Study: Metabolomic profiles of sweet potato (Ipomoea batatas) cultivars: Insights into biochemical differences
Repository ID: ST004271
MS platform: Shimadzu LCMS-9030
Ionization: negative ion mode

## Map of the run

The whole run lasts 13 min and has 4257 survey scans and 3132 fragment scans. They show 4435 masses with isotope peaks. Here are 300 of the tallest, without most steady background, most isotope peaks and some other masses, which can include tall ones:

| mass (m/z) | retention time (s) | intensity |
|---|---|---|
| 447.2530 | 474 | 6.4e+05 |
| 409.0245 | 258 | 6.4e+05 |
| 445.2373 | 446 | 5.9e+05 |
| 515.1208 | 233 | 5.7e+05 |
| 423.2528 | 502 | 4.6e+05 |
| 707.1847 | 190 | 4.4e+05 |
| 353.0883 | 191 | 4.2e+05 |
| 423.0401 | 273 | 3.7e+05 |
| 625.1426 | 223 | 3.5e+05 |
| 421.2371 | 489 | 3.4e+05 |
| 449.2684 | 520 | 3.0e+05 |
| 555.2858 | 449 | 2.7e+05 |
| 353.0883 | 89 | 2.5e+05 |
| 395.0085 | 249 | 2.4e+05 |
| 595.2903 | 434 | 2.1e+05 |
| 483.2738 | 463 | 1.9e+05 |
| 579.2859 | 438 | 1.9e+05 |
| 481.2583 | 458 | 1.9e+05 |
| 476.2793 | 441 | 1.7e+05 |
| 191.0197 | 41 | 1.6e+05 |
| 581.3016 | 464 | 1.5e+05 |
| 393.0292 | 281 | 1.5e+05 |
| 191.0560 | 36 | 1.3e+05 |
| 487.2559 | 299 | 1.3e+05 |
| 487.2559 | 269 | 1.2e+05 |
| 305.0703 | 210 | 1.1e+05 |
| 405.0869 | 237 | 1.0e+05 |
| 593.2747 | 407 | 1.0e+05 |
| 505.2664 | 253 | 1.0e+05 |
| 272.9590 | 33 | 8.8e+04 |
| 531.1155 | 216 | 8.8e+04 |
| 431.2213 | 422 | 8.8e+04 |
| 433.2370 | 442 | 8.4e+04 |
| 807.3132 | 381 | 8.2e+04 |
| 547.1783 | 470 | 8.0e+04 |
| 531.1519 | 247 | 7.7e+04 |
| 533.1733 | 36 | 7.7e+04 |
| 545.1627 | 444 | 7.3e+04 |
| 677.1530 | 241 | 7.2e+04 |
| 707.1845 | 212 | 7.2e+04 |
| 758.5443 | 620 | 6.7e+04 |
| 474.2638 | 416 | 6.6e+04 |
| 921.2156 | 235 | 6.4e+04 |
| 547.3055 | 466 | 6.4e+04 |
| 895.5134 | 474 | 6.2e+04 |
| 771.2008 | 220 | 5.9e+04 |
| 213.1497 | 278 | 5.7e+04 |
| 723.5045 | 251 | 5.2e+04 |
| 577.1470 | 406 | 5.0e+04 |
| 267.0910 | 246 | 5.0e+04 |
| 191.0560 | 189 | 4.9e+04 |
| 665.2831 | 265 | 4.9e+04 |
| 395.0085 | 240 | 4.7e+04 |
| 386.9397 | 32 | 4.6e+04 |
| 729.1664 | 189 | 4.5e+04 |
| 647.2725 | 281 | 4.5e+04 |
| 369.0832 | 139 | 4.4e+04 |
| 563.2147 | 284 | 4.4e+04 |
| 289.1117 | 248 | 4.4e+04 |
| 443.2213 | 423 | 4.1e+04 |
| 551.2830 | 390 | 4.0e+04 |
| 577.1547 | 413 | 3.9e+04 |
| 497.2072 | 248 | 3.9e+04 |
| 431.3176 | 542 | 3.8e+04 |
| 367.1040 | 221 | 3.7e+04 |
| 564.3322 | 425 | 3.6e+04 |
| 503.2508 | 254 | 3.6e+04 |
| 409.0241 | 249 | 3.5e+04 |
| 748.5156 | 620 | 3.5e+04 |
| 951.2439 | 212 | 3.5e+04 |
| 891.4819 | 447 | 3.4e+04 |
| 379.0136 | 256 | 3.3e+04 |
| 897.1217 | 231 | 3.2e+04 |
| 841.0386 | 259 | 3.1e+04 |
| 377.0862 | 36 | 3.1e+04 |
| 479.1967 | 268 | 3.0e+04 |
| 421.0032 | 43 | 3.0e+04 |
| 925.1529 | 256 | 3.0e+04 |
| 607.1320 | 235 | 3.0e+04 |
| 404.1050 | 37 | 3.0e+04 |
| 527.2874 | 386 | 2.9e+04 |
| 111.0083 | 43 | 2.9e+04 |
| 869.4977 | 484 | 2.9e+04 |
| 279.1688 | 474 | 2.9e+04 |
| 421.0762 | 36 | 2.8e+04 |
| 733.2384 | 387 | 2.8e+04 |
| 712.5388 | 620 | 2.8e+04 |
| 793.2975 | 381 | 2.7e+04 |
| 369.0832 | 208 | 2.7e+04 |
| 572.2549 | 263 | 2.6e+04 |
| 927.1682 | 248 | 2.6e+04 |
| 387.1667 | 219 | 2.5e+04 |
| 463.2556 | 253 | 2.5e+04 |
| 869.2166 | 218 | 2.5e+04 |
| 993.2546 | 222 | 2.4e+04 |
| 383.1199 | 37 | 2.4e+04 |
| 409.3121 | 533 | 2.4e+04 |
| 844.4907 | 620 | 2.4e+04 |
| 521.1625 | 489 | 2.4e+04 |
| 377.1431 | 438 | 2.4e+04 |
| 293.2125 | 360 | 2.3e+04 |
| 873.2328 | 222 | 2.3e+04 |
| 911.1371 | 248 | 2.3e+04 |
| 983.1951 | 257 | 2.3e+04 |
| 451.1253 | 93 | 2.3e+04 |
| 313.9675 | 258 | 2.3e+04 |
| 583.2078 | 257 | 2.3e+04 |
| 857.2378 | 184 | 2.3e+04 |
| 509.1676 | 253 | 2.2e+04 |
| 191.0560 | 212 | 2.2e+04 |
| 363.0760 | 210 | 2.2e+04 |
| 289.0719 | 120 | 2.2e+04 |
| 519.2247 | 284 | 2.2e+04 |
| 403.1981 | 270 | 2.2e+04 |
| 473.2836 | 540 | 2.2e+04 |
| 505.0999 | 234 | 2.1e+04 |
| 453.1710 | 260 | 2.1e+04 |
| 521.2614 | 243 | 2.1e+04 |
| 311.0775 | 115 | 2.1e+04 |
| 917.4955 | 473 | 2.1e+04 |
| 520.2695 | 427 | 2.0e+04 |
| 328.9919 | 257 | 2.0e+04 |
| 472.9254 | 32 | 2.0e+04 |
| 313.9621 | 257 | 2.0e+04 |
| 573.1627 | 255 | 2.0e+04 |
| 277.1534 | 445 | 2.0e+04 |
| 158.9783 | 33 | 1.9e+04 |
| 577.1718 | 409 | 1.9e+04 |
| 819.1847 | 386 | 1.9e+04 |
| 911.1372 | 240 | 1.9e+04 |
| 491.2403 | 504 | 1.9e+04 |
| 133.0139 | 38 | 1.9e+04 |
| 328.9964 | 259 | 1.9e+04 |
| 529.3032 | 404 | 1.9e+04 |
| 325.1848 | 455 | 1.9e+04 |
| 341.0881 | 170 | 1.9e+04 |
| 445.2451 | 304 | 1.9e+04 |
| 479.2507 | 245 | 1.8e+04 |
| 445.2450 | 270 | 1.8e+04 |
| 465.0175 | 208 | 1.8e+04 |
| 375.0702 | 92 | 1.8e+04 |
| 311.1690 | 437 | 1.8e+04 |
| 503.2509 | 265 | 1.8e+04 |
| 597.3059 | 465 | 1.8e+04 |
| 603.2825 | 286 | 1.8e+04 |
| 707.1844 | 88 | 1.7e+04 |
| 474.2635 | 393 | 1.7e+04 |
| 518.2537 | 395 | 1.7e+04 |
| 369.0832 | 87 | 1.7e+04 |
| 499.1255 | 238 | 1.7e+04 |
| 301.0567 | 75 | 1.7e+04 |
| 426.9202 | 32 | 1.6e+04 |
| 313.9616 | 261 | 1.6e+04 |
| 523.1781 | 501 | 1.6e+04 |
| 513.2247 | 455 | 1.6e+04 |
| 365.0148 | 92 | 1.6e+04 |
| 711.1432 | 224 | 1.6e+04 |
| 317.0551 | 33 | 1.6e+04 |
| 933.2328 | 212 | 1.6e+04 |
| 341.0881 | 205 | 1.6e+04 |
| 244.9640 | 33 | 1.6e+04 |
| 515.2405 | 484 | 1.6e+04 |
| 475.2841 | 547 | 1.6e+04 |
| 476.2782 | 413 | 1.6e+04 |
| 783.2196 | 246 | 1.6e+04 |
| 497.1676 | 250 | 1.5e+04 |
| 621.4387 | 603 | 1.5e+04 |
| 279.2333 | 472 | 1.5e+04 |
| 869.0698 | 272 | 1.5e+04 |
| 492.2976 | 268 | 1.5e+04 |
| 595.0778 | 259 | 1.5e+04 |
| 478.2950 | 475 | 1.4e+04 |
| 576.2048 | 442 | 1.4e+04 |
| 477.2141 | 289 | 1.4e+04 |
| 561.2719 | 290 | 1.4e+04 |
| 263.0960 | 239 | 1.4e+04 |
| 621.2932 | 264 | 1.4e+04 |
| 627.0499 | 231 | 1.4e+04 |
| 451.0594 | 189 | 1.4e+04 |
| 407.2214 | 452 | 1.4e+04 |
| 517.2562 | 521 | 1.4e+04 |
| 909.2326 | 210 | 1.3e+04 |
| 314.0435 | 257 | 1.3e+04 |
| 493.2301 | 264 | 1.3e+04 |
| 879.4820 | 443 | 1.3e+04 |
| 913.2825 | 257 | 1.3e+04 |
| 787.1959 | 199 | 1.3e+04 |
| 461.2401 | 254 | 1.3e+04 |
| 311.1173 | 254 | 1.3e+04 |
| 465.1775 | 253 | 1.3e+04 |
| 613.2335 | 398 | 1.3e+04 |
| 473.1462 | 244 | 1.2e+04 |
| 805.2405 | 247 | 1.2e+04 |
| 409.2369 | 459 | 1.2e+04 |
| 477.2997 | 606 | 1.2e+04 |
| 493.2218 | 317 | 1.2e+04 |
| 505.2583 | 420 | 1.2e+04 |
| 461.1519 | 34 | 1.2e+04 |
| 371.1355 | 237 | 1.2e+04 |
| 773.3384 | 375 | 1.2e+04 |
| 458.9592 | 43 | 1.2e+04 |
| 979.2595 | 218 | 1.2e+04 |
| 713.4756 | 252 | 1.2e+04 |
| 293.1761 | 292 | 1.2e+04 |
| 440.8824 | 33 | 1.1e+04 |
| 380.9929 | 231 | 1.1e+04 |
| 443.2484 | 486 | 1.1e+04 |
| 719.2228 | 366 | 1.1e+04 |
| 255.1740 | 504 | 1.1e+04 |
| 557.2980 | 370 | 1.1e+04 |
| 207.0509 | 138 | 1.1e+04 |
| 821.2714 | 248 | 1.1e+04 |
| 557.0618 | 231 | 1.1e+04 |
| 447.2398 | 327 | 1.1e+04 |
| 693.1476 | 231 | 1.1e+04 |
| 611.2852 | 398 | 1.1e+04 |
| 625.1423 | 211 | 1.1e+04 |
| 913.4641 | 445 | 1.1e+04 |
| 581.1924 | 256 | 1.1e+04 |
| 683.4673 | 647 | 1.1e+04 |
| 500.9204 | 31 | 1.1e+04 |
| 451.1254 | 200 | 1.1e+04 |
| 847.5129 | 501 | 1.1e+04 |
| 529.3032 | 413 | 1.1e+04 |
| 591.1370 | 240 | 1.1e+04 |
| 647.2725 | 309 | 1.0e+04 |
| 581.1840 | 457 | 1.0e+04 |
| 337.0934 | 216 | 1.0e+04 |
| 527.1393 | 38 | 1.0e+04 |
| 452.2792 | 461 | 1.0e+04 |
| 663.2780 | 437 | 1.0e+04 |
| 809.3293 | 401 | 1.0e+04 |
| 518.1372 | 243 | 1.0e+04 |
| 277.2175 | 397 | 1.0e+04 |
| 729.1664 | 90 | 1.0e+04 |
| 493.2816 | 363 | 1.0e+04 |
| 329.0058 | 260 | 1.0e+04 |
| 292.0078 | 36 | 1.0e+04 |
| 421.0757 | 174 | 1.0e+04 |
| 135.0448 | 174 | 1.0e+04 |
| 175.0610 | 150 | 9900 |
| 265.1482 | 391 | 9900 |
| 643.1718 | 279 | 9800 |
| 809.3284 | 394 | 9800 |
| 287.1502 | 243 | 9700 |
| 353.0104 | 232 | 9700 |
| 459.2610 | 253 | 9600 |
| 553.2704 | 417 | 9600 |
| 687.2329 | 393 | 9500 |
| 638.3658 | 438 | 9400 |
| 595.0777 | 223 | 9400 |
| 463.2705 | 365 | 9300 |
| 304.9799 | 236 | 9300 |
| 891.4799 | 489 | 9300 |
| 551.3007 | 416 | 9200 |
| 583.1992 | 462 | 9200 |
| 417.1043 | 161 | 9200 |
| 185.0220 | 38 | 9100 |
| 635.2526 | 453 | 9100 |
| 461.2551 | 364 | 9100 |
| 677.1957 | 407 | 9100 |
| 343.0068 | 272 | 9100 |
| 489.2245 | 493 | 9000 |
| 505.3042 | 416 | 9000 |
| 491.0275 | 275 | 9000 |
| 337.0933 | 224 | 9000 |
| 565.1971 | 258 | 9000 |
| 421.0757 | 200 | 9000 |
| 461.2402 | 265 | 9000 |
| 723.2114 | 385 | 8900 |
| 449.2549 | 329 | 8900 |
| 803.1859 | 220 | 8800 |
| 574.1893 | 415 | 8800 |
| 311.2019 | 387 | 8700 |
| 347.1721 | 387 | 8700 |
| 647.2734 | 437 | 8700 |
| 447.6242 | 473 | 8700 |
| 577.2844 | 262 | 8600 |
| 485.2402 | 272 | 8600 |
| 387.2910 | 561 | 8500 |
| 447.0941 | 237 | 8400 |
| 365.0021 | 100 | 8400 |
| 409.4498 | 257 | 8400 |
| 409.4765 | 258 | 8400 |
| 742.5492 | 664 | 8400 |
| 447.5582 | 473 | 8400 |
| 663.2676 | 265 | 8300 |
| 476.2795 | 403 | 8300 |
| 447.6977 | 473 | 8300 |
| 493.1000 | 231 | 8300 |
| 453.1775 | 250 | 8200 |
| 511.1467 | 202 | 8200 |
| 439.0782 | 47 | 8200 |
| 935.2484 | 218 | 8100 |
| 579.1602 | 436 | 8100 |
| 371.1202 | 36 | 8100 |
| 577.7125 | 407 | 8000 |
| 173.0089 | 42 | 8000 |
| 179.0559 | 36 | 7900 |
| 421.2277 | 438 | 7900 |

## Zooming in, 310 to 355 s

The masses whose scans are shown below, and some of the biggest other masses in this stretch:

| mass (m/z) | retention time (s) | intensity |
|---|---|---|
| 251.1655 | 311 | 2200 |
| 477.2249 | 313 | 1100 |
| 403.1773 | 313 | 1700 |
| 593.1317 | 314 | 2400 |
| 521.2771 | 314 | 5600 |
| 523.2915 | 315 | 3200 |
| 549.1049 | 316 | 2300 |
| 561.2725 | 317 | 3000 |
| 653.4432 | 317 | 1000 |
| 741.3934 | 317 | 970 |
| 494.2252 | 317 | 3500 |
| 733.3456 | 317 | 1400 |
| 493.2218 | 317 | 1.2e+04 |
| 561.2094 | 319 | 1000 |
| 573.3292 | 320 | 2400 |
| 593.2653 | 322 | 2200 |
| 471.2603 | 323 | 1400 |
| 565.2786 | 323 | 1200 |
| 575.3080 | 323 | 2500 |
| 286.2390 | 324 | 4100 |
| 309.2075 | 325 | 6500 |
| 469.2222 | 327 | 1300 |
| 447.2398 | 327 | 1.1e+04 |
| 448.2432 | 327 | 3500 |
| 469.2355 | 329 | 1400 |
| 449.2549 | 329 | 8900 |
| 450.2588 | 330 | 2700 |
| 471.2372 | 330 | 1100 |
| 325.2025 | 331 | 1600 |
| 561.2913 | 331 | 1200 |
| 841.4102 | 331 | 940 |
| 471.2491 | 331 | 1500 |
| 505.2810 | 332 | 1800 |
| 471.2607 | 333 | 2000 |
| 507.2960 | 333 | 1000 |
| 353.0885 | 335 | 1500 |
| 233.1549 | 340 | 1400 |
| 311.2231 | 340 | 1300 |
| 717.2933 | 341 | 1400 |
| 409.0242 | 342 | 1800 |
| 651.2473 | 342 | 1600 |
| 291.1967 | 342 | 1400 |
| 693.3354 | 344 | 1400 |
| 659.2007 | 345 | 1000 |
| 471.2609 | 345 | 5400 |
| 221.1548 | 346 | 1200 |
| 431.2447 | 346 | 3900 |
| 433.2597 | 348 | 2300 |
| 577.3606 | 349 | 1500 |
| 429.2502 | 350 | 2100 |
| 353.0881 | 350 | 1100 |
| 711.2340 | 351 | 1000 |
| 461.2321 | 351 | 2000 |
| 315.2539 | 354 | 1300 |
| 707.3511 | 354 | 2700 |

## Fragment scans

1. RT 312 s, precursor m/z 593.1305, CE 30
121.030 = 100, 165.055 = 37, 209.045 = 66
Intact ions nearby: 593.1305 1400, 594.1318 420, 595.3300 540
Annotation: Ion C30H25O13-, likely [M-H]- of C30H26O13; structure open. This scan alone may not settle the call. Confidence 0.87.
Fragment ions:
- m/z 209.045 C10H9O5-
- m/z 165.055 C9H9O3-
- m/z 121.030 C7H5O2-
Candidates for C30H26O13 [M-H]-, with the chance of each:
- O=C(O)c1ccc(C(=O)OCCOC(=O)c2ccc(C(=O)OCCOC(=O)c3ccc(C(=O)OCCO)cc3)cc2)cc1 (24%)
- not listed (76%)

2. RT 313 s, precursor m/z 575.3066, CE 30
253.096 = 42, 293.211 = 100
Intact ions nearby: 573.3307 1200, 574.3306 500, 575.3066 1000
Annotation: Tentatively the lipid MGMG 18:3;O (C27H46O10, [M+HCOO]-). Confidence 0.71.
Fragment ions:
- m/z 293.211 C18H29O3-

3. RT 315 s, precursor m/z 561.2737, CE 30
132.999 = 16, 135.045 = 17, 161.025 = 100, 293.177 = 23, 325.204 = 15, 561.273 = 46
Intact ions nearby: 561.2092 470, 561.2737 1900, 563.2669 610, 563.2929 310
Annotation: Ion formula probably C30H41O10-. This scan alone may not settle the call. Confidence 0.78.
Fragment ions:
- m/z 561.273 precursor
- m/z 161.025 C9H5O3-
- m/z 135.045 C8H7O2-

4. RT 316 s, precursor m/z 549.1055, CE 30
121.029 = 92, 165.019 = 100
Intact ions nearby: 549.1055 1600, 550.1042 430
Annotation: Tentatively O=C(O)c1ccc(C(=O)OCCOC(=O)c2ccc(C(=O)OCCOC(=O)c3ccc(C(=O)O)cc3)cc2)cc1 or a related isomer (C28H22O12, [M-H]-). Confidence 0.50.
Fragment ions:
- m/z 165.019 C8H5O4-
- m/z 121.029 C7H5O2-
Candidates for C28H22O12 [M-H]-, with the chance of each:
- O=C(O)c1ccc(C(=O)OCCOC(=O)c2ccc(C(=O)OCCOC(=O)c3ccc(C(=O)O)cc3)cc2)cc1 (38%)
- not listed (62%)

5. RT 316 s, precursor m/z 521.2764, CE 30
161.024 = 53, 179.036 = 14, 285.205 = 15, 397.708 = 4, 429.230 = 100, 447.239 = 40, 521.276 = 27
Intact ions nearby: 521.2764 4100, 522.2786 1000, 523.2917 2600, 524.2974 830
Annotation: Ion formula C28H41O9-; adduct and structure open. This scan alone may not settle the call.

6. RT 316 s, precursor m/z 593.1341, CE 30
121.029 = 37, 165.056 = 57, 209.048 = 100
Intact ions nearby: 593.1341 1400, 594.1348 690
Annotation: Ion formula probably C30H25O13-. This scan alone may not settle the call.

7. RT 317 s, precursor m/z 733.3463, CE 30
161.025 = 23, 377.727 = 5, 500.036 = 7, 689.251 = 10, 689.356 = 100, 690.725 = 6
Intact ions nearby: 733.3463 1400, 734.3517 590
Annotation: Candidate ion formulas, none certain: C38H53O14- 0.50. Precursor loses CO2 to 689.356.

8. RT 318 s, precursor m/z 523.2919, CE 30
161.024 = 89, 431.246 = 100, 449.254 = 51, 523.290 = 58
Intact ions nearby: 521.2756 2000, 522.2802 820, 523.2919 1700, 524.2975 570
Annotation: Ion formula probably C28H43O9-. Another ion of the same compound would help confirm this. Confidence 0.62.
Fragment ions:
- m/z 523.290 precursor
- m/z 449.254 C25H37O7-
- m/z 161.024 C9H5O3-

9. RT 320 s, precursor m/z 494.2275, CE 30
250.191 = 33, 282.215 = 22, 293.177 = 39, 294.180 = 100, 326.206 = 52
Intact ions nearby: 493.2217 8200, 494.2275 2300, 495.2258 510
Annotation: Ion formula probably C25H31F3N3O4-. This scan alone may not settle the call. Confidence 0.72.
Fragment ions:
- m/z 294.180 C13H23F3N3O-
- m/z 293.177 C17H25O4-

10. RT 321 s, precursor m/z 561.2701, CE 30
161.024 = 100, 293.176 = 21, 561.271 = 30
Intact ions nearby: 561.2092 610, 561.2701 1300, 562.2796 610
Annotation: Ion formula probably C30H41O10-. Confidence 0.80.
Fragment ions:
- m/z 561.271 precursor
- m/z 293.176 C17H25O4-
- m/z 161.024 C9H5O3-

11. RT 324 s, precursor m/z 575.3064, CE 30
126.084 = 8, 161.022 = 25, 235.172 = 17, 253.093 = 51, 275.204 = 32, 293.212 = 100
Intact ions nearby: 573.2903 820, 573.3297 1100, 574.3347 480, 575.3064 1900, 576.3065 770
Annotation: Ion formula probably C28H47O12-. This scan alone may not settle the call. Confidence 0.82.
Fragment ions:
- m/z 293.212 C18H29O3-
- m/z 253.093 C9H17O8-

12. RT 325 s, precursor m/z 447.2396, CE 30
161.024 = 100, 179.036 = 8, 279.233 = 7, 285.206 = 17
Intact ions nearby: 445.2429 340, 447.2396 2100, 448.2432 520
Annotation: Ion C25H35O7-, likely [M-H]- of C25H36O7; structure open. This scan alone may not settle the call. Confidence 0.92.
Fragment ions:
- m/z 285.206 C16H29O4-
- m/z 279.233 C18H31O2-
- m/z 161.024 C9H5O3-

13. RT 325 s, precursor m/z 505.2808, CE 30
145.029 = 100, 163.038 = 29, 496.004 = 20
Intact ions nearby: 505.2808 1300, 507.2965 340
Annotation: Ion C28H41O8-, likely [M-H]- of C28H42O8; structure open. This scan alone may not settle the call. Confidence 0.93.
Fragment ions:
- m/z 145.029 C9H5O2-

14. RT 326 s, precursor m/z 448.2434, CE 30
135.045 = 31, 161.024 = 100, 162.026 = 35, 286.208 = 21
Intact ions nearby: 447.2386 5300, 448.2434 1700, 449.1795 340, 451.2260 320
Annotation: Ion formula probably C25H35O7-. What was isolated is the M+1 isotope of that ion. Confidence 0.88.

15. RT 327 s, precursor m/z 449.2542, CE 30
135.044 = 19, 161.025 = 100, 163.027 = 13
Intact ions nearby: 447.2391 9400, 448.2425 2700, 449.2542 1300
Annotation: Ion formula probably C25H37O7-. This scan alone may not settle the call. Confidence 0.83.
Fragment ions:
- m/z 161.025 C9H5O3-
- m/z 135.044 C8H7O2-

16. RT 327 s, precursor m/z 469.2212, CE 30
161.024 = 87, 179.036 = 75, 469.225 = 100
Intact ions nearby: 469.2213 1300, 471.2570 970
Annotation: Appears at about the same time as scan 12, and the two masses fit one molecule, C25H36O7, as [M-H]- there and [M+Na-2H]- here. From this scan alone: Ion formula probably C27H33O7-. This scan alone may not settle the call. Confidence 0.75.
Fragment ions:
- m/z 469.225 precursor
- m/z 179.036 C9H7O4-
- m/z 161.024 C9H5O3-

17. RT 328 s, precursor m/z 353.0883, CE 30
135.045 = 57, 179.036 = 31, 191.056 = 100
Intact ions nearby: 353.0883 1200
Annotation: [M-H]- of C16H18O9, probably Chlorogenic Acid, O=C(C=Cc1ccc(O)c(O)c1)OC1CC(O)(C(=O)O)CC(O)C1O. Confidence 0.86. Class: Cinnamic acids and derivatives.
Fragment ions:
- m/z 191.056 C7H11O6- quinate
- m/z 135.045 C8H7O2- (piece *C=Cc1ccc(O)c(O)c1)
Candidates for C16H18O9 [M-H]-, with the chance of each:
- Chlorogenic Acid, O=C(C=Cc1ccc(O)c(O)c1)OC1CC(O)(C(=O)O)CC(O)C1O (86%)
- Cryptochlorogenic acid, O=C(C=Cc1ccc(O)c(O)c1)OC1C(O)CC(O)(C(=O)O)CC1O (4%)
- not listed (10%)

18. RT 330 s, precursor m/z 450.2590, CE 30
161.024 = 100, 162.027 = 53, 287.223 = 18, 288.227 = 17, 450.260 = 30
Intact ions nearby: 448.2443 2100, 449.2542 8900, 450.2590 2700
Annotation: Ion C25H37O7-, likely [M-H]- of C25H38O7; structure open. What was isolated is the M+1 isotope of that ion. Confidence 0.89.

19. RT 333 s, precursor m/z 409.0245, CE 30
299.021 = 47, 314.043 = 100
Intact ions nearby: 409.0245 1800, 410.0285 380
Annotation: Ion C17H13O10S-, likely [M-H]- of C17H14O10S; structure open. Confidence 0.99. Class: Flavonoids.
Fragment ions:
- m/z 314.043 C16H10O7-•

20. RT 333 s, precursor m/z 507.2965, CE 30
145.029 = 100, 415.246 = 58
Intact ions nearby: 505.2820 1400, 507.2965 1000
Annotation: Ion formula C28H43O8-; adduct and structure open. This scan alone may not settle the call. Confidence 0.94.
Fragment ions:
- m/z 415.246 C25H35O5-
- m/z 145.029 C9H5O2-

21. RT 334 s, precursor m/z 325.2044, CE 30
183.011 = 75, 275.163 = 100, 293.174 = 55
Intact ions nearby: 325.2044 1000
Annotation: Ion formula C18H29O5-; adduct and structure open. This scan alone may not settle the call.

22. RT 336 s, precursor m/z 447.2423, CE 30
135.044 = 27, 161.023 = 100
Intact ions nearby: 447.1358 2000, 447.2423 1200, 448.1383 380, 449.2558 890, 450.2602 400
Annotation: Ion C25H35O7-, likely [M-H]- of C25H36O7; structure open. This scan alone may not settle the call. Confidence 0.86. The spectrum may be mixed.
Fragment ions:
- m/z 161.023 C9H5O3-
- m/z 135.044 C8H7O2-

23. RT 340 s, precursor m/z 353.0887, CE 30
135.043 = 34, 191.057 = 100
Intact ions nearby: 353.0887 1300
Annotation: Ion formula C16H17O9-; adduct and structure open. This scan alone may not settle the call.

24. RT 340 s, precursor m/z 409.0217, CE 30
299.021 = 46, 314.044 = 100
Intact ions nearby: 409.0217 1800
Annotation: Ion C17H13O10S-, likely [M-H]- of C17H14O10S; structure open. Confidence 0.99. Class: Flavonoids.
Fragment ions:
- m/z 314.044 C16H10O7-•

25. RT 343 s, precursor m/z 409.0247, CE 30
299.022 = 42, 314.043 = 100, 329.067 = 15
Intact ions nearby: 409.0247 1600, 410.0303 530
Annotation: Ion C17H13O10S-, likely [M-H]- of C17H14O10S; structure open. Confidence 0.99. Class: Flavonoids.
Fragment ions:
- m/z 329.067 C17H13O7-
- m/z 314.043 C16H10O7-•

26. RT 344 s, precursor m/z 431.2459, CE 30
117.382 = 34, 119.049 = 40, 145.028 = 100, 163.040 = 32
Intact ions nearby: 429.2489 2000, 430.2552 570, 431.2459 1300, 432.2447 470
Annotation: Ion formula C25H35O6-; adduct and structure open. This scan alone may not settle the call. Confidence 0.97.
Fragment ions:
- m/z 163.040 C9H7O3-
- m/z 145.028 C9H5O2-

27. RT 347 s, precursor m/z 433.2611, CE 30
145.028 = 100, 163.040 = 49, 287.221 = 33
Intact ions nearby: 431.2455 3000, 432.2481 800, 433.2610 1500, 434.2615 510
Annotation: Ion formula C25H37O6-; adduct and structure open. This scan alone may not settle the call. Much of the strong signal is not assigned to this ion.

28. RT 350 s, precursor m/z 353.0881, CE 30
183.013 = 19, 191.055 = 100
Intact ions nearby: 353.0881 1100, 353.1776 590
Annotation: [M-H]- of C16H18O9, probably Chlorogenic Acid, O=C(C=Cc1ccc(O)c(O)c1)OC1CC(O)(C(=O)O)CC(O)C1O. Confidence 0.77.
Fragment ions:
- m/z 191.055 C7H11O6- quinate
Candidates for C16H18O9 [M-H]-, with the chance of each:
- Chlorogenic Acid, O=C(C=Cc1ccc(O)c(O)c1)OC1CC(O)(C(=O)O)CC(O)C1O (77%)
- not listed (23%)

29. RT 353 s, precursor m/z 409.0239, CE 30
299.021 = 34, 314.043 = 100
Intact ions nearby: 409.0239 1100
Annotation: Ion C17H13O10S-, likely [M-H]- of C17H14O10S; structure open. Confidence 0.99. Class: Flavonoids.
Fragment ions:
- m/z 314.043 C16H10O7-•

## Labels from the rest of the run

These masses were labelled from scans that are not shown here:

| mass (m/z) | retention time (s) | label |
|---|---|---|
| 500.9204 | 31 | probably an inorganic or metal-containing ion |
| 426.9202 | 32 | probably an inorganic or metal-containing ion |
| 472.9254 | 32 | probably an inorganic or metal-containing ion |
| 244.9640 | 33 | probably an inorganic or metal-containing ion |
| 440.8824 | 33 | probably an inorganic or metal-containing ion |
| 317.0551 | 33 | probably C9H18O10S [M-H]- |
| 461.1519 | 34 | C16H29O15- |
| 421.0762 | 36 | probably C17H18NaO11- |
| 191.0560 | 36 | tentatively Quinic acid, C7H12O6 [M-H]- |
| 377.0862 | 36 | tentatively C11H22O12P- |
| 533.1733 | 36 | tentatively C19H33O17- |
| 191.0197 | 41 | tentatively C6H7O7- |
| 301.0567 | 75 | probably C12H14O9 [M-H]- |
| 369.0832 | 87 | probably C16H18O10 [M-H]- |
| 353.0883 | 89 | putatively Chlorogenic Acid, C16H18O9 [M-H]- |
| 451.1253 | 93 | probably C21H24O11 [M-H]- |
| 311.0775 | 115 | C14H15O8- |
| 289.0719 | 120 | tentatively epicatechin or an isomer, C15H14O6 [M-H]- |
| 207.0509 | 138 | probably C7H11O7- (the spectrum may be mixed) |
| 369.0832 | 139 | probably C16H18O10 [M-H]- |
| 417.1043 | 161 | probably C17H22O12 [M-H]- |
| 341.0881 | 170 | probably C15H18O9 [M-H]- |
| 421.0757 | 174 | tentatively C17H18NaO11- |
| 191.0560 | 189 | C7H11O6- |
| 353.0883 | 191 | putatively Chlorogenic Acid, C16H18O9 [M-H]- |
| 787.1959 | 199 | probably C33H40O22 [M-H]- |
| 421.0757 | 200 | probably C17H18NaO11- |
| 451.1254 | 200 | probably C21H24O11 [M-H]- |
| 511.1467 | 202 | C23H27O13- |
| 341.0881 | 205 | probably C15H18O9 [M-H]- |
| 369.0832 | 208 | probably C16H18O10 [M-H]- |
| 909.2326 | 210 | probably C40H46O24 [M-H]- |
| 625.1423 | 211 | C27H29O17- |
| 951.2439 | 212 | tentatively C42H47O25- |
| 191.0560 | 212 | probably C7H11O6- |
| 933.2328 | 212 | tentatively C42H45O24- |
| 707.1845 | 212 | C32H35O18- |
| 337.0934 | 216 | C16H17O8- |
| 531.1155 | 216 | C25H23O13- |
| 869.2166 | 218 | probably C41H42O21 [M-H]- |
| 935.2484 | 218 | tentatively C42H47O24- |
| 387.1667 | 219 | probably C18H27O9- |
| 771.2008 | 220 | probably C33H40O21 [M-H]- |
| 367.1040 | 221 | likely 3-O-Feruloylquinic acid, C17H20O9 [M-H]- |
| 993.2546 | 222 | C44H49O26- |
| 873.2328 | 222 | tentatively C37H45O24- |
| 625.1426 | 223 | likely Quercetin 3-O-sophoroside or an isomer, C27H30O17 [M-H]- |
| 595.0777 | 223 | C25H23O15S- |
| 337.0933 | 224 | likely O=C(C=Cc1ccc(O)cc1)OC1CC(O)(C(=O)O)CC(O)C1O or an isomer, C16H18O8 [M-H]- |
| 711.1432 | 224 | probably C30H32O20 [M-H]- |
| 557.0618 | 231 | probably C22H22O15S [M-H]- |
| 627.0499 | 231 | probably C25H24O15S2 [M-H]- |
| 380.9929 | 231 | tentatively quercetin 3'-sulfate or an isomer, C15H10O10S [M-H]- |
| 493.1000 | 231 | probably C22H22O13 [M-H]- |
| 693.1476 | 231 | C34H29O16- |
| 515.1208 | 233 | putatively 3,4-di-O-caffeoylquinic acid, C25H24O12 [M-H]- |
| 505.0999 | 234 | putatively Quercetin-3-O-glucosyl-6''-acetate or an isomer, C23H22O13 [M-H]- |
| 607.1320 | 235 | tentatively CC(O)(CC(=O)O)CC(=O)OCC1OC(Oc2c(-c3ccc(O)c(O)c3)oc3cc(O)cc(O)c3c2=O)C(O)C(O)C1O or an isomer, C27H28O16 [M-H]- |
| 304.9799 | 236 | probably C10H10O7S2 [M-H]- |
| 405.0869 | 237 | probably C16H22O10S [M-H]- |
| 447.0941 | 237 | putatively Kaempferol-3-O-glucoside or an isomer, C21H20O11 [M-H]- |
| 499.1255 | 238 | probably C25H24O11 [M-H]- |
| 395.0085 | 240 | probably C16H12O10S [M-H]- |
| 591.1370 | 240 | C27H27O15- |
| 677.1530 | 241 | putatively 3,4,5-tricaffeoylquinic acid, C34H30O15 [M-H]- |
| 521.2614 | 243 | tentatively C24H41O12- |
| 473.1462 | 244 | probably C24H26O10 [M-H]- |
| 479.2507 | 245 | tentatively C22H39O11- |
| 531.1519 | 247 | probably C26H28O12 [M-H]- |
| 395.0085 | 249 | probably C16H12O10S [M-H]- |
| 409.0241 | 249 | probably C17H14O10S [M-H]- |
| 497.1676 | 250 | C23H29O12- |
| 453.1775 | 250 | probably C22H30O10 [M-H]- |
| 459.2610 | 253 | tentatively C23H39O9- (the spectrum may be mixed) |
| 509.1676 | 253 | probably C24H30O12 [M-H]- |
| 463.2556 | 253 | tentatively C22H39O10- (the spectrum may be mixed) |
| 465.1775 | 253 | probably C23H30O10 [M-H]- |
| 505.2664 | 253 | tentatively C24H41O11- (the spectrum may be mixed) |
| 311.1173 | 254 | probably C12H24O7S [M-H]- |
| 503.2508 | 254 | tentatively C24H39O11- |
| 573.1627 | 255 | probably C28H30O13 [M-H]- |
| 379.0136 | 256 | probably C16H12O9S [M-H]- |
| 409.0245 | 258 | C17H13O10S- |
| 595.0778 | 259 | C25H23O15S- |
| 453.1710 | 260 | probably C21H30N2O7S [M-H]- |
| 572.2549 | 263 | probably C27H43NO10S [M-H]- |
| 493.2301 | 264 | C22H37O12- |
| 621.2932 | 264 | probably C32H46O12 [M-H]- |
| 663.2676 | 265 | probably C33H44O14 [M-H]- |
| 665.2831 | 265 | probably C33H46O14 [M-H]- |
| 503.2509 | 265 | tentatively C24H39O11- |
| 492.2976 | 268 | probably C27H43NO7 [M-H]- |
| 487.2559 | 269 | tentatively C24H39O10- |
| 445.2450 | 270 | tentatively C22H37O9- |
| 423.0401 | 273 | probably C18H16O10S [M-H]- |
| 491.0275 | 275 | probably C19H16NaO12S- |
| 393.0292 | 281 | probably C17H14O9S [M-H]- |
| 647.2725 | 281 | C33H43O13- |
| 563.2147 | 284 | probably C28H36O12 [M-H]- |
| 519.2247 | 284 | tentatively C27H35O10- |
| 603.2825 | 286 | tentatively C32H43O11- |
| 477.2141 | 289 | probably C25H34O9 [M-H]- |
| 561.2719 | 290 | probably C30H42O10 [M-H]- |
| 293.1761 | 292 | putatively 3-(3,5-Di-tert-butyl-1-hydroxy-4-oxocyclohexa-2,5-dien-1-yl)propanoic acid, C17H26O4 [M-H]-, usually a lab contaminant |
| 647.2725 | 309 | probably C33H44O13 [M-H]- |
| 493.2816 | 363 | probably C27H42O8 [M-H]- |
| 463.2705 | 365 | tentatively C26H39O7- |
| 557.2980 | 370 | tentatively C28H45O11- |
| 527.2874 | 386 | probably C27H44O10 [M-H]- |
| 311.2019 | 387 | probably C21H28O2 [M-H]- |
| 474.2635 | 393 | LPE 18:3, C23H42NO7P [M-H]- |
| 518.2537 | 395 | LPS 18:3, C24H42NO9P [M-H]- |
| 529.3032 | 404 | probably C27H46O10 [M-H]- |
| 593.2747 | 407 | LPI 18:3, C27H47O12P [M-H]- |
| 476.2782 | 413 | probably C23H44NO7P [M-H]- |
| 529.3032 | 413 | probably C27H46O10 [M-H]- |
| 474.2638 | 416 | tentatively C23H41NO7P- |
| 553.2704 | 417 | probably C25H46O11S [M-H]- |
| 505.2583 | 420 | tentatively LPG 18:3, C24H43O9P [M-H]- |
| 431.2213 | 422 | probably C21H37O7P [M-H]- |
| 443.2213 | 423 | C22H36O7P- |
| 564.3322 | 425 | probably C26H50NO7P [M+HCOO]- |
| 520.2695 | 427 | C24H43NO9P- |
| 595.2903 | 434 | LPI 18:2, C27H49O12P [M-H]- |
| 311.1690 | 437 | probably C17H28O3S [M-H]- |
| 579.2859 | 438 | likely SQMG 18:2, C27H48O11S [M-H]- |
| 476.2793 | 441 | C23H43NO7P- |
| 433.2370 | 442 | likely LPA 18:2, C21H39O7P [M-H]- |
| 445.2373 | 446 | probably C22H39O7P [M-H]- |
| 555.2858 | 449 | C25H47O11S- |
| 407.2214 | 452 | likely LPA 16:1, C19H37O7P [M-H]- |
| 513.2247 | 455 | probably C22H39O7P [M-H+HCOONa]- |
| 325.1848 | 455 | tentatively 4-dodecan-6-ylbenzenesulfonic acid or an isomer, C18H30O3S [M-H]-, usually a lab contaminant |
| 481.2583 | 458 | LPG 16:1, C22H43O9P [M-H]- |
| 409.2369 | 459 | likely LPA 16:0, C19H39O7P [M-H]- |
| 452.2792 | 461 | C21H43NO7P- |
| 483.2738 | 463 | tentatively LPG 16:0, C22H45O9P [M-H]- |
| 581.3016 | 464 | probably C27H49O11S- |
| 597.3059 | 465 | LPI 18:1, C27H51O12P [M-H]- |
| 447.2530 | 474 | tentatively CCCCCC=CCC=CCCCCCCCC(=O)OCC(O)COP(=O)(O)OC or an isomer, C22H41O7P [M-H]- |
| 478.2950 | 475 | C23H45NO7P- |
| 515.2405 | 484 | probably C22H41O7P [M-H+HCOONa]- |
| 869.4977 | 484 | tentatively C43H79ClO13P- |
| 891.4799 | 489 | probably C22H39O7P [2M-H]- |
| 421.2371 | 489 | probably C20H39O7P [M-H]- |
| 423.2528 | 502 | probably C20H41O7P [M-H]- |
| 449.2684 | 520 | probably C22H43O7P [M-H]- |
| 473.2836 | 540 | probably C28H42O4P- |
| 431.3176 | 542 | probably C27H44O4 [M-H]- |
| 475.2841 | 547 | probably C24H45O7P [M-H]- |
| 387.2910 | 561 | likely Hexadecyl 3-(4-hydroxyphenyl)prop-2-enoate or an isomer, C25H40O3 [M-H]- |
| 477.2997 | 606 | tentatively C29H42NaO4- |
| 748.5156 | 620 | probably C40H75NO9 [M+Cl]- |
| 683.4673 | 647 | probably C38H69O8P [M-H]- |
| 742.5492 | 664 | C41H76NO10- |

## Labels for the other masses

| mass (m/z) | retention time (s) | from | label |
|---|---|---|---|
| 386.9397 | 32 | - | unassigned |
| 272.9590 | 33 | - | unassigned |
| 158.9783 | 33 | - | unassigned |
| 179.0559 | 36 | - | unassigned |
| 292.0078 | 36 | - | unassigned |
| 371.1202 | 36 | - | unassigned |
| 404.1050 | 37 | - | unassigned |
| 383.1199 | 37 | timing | probably [2M-H]- of the molecule that gives 191.0560 (tentatively Quinic acid) |
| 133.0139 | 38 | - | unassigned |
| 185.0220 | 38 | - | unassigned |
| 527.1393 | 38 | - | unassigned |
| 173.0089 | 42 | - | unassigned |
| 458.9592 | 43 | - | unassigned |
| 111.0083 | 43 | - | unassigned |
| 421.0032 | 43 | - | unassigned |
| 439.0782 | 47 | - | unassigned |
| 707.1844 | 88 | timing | probably [2M-H]- of the molecule that gives 353.0883 (putatively Chlorogenic Acid) |
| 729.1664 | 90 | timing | probably [2M+Na-2H]- of the molecule that gives 353.0883 (putatively Chlorogenic Acid) |
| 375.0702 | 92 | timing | probably [M+Na-2H]- of the molecule that gives 353.0883 (putatively Chlorogenic Acid) |
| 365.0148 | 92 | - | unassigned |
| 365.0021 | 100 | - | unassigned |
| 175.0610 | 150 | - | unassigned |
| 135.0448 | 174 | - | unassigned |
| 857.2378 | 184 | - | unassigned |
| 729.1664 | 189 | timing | probably [2M+Na-2H]- of the molecule that gives 353.0883 (putatively Chlorogenic Acid) |
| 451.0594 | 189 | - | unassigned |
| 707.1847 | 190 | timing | probably [2M-H]- of the molecule that gives 353.0883 (putatively Chlorogenic Acid) |
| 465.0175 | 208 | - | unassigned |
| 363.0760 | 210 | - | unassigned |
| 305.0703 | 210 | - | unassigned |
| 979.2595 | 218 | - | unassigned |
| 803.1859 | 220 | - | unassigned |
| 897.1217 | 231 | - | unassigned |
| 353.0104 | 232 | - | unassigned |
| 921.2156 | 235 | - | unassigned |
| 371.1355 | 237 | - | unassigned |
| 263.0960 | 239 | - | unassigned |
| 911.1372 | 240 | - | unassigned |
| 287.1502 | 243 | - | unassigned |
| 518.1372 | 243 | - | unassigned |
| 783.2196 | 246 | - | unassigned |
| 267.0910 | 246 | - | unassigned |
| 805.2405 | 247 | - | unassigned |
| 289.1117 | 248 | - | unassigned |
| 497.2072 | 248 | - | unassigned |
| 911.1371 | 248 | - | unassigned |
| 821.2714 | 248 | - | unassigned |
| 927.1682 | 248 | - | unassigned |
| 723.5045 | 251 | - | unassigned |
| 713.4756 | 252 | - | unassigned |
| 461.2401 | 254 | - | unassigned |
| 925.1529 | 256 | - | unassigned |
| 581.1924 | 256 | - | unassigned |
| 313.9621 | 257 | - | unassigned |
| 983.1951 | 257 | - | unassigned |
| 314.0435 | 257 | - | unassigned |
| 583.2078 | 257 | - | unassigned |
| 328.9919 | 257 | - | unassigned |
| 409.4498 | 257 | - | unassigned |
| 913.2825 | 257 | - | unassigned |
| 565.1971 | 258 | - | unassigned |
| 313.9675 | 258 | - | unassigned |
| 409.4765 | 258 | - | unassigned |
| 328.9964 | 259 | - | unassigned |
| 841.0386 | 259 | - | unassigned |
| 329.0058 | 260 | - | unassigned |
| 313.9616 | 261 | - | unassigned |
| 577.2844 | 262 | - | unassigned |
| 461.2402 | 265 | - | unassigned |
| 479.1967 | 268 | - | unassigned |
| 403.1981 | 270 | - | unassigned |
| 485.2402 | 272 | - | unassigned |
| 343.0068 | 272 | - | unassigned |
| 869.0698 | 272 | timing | probably [2M+Na-2H]- of the molecule that gives 423.0401 (C18H16O10S) |
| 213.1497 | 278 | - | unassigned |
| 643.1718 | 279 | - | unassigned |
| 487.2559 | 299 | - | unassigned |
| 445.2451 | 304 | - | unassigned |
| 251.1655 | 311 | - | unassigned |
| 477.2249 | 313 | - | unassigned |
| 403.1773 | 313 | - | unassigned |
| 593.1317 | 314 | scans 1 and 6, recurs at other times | probably C30H26O13 [M-H]- (perhaps background, or a peak's tail) |
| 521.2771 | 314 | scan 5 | probably C28H41O9- |
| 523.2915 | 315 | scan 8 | tentatively C28H43O9- |
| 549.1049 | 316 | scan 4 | tentatively O=C(O)c1ccc(C(=O)OCCOC(=O)c2ccc(C(=O)OCCOC(=O)c3ccc(C(=O)O)cc3)cc2)cc1 or an isomer, C28H22O12 [M-H]-, usually a lab contaminant |
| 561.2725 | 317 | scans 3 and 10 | tentatively C30H41O10- |
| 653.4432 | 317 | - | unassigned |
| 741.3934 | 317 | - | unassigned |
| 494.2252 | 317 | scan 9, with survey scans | probably an isotope peak of 493.2218, and not the ion that its scan alone suggests |
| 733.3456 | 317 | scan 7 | unassigned |
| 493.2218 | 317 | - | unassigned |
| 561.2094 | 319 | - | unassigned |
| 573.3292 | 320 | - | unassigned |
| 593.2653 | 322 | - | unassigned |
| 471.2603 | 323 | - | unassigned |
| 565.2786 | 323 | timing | probably [M+Cl]- of the molecule that gives 575.3080 (tentatively MGMG 18:3;O) |
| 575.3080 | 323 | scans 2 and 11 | tentatively MGMG 18:3;O, C27H46O10 [M+HCOO]- |
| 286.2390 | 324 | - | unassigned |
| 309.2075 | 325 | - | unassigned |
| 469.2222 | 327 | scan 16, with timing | tentatively C27H33O7-, though it may just be [M+Na-2H]- of the molecule that gives 447.2398 (C25H36O7) |
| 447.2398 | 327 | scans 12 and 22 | probably C25H36O7 [M-H]- |
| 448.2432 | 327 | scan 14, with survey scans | probably an isotope peak of 447.2398 |
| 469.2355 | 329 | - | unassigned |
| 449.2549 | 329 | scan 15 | tentatively C25H37O7- |
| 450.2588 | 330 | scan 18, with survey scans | probably an isotope peak of 449.2549 |
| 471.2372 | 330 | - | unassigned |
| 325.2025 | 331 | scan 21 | probably C18H29O5- |
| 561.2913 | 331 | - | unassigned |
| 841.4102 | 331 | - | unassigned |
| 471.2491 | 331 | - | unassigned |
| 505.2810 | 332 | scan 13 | probably C28H42O8 [M-H]- |
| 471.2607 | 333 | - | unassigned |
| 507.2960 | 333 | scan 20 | probably C28H43O8- |
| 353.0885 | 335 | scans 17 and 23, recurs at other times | likely Chlorogenic Acid, C16H18O9 [M-H]- (perhaps background, or a peak's tail) |
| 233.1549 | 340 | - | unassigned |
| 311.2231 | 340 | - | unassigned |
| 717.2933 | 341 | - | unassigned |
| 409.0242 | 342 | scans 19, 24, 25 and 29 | probably C17H14O10S [M-H]- |
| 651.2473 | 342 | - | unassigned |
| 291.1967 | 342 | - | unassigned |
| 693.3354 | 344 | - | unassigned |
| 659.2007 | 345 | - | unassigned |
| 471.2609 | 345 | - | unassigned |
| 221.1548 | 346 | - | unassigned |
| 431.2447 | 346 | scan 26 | probably C25H35O6- |
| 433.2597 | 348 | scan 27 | probably C25H37O6- (the spectrum may be mixed) |
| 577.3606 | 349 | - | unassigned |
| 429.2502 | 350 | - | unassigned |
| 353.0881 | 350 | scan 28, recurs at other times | likely Chlorogenic Acid, C16H18O9 [M-H]- (perhaps background, or a peak's tail) |
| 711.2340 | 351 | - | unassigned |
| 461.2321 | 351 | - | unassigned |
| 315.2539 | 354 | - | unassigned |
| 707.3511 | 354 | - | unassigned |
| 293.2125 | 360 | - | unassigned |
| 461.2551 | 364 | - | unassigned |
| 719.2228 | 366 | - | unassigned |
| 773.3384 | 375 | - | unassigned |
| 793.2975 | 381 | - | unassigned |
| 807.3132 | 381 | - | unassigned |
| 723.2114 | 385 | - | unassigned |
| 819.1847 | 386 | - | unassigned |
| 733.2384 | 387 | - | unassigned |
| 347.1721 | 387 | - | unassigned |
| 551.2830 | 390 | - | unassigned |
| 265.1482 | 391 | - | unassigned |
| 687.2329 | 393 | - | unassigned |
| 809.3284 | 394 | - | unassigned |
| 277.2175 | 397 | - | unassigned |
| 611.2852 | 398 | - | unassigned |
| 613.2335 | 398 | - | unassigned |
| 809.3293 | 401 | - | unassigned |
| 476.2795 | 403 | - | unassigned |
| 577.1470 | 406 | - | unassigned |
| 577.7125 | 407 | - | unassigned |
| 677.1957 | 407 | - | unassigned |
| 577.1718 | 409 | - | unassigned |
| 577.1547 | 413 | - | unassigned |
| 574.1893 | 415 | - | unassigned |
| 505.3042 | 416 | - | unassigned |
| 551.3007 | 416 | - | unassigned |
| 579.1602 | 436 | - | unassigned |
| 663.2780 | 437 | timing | probably [M-H+HCOONa]- of the molecule that gives 595.2903 (LPI 18:2) |
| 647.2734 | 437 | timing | probably [M-H+HCOONa]- of the molecule that gives 579.2859 (likely SQMG 18:2) |
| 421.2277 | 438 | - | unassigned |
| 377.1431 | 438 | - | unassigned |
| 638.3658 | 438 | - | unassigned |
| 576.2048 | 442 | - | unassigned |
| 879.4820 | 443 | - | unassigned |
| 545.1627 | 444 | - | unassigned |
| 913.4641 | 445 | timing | probably [2M+Na-2H]- of the molecule that gives 445.2373 (C22H39O7P) |
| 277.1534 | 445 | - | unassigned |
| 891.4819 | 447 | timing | probably [2M-H]- of the molecule that gives 445.2373 (C22H39O7P) |
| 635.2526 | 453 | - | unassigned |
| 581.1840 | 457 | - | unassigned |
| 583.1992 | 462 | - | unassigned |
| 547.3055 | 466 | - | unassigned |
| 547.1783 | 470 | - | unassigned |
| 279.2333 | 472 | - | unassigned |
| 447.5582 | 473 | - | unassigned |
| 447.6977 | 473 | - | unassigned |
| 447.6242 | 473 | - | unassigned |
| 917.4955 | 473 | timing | probably [2M+Na-2H]- of the molecule that gives 447.2530 (tentatively CCCCCC=CCC=CCCCCCCCC(=O)OCC(O)COP(=O)(O)OC or an isomer) |
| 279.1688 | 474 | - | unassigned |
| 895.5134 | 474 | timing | probably [2M-H]- of the molecule that gives 447.2530 (tentatively CCCCCC=CCC=CCCCCCCCC(=O)OCC(O)COP(=O)(O)OC or an isomer) |
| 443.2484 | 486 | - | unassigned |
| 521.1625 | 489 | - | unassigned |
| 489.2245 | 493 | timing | probably [M-H+HCOONa]- of the molecule that gives 421.2371 (C20H39O7P) |
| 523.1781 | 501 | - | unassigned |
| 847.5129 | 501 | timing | probably [2M-H]- of the molecule that gives 423.2528 (C20H41O7P) |
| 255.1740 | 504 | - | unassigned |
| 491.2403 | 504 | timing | probably [M-H+HCOONa]- of the molecule that gives 423.2528 (C20H41O7P) |
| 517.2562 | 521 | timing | probably [M-H+HCOONa]- of the molecule that gives 449.2684 (C22H43O7P) |
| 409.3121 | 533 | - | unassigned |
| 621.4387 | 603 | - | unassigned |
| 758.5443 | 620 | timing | probably [M+HCOO]- of the molecule that gives 748.5156 (C40H75NO9) |
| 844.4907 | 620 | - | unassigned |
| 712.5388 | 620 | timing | probably [M-H]- of the molecule that gives 748.5156 (C40H75NO9) |

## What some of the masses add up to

- At 36 s, 2 masses probably come from one molecule, tentatively Quinic acid (C7H12O6): 191.0560 [M-H]- and 383.1199 [2M-H]-.
- At 89 s, 4 masses probably come from one molecule, putatively Chlorogenic Acid (C16H18O9): 353.0883 [M-H]-, 375.0702 [M+Na-2H]-, 707.1844 [2M-H]- and 729.1664 [2M+Na-2H]-.
- At 191 s, 3 masses probably come from one molecule, putatively Chlorogenic Acid (C16H18O9): 353.0883 [M-H]-, 707.1847 [2M-H]- and 729.1664 [2M+Na-2H]-.
- At 273 s, 2 masses probably come from one molecule, C18H16O10S: 423.0401 [M-H]- and 869.0698 [2M+Na-2H]-.
- At 323 s, 2 masses probably come from one molecule, tentatively MGMG 18:3;O (C27H46O10): 575.3080 [M+HCOO]- and 565.2786 [M+Cl]-.
- At 434 s, 2 masses probably come from one molecule, LPI 18:2 (C27H49O12P): 595.2903 [M-H]- and 663.2780 [M-H+HCOONa]-.
- At 438 s, 2 masses probably come from one molecule, likely SQMG 18:2 (C27H48O11S): 579.2859 [M-H]- and 647.2734 [M-H+HCOONa]-.
- At 446 s, 3 masses probably come from one molecule, C22H39O7P: 445.2373 [M-H]-, 891.4819 [2M-H]- and 913.4641 [2M+Na-2H]-.
- At 474 s, 3 masses probably come from one molecule, tentatively CCCCCC=CCC=CCCCCCCCC(=O)OCC(O)COP(=O)(O)OC or an isomer (C22H41O7P): 447.2530 [M-H]-, 895.5134 [2M-H]- and 917.4955 [2M+Na-2H]-.
- At 489 s, 2 masses probably come from one molecule, C20H39O7P: 421.2371 [M-H]- and 489.2245 [M-H+HCOONa]-.
- At 502 s, 3 masses probably come from one molecule, C20H41O7P: 423.2528 [M-H]-, 491.2403 [M-H+HCOONa]- and 847.5129 [2M-H]-.
- At 520 s, 2 masses probably come from one molecule, C22H43O7P: 449.2684 [M-H]- and 517.2562 [M-H+HCOONa]-.
- At 620 s, 3 masses probably come from one molecule, C40H75NO9: 748.5156 [M+Cl]-, 712.5388 [M-H]- and 758.5443 [M+HCOO]-.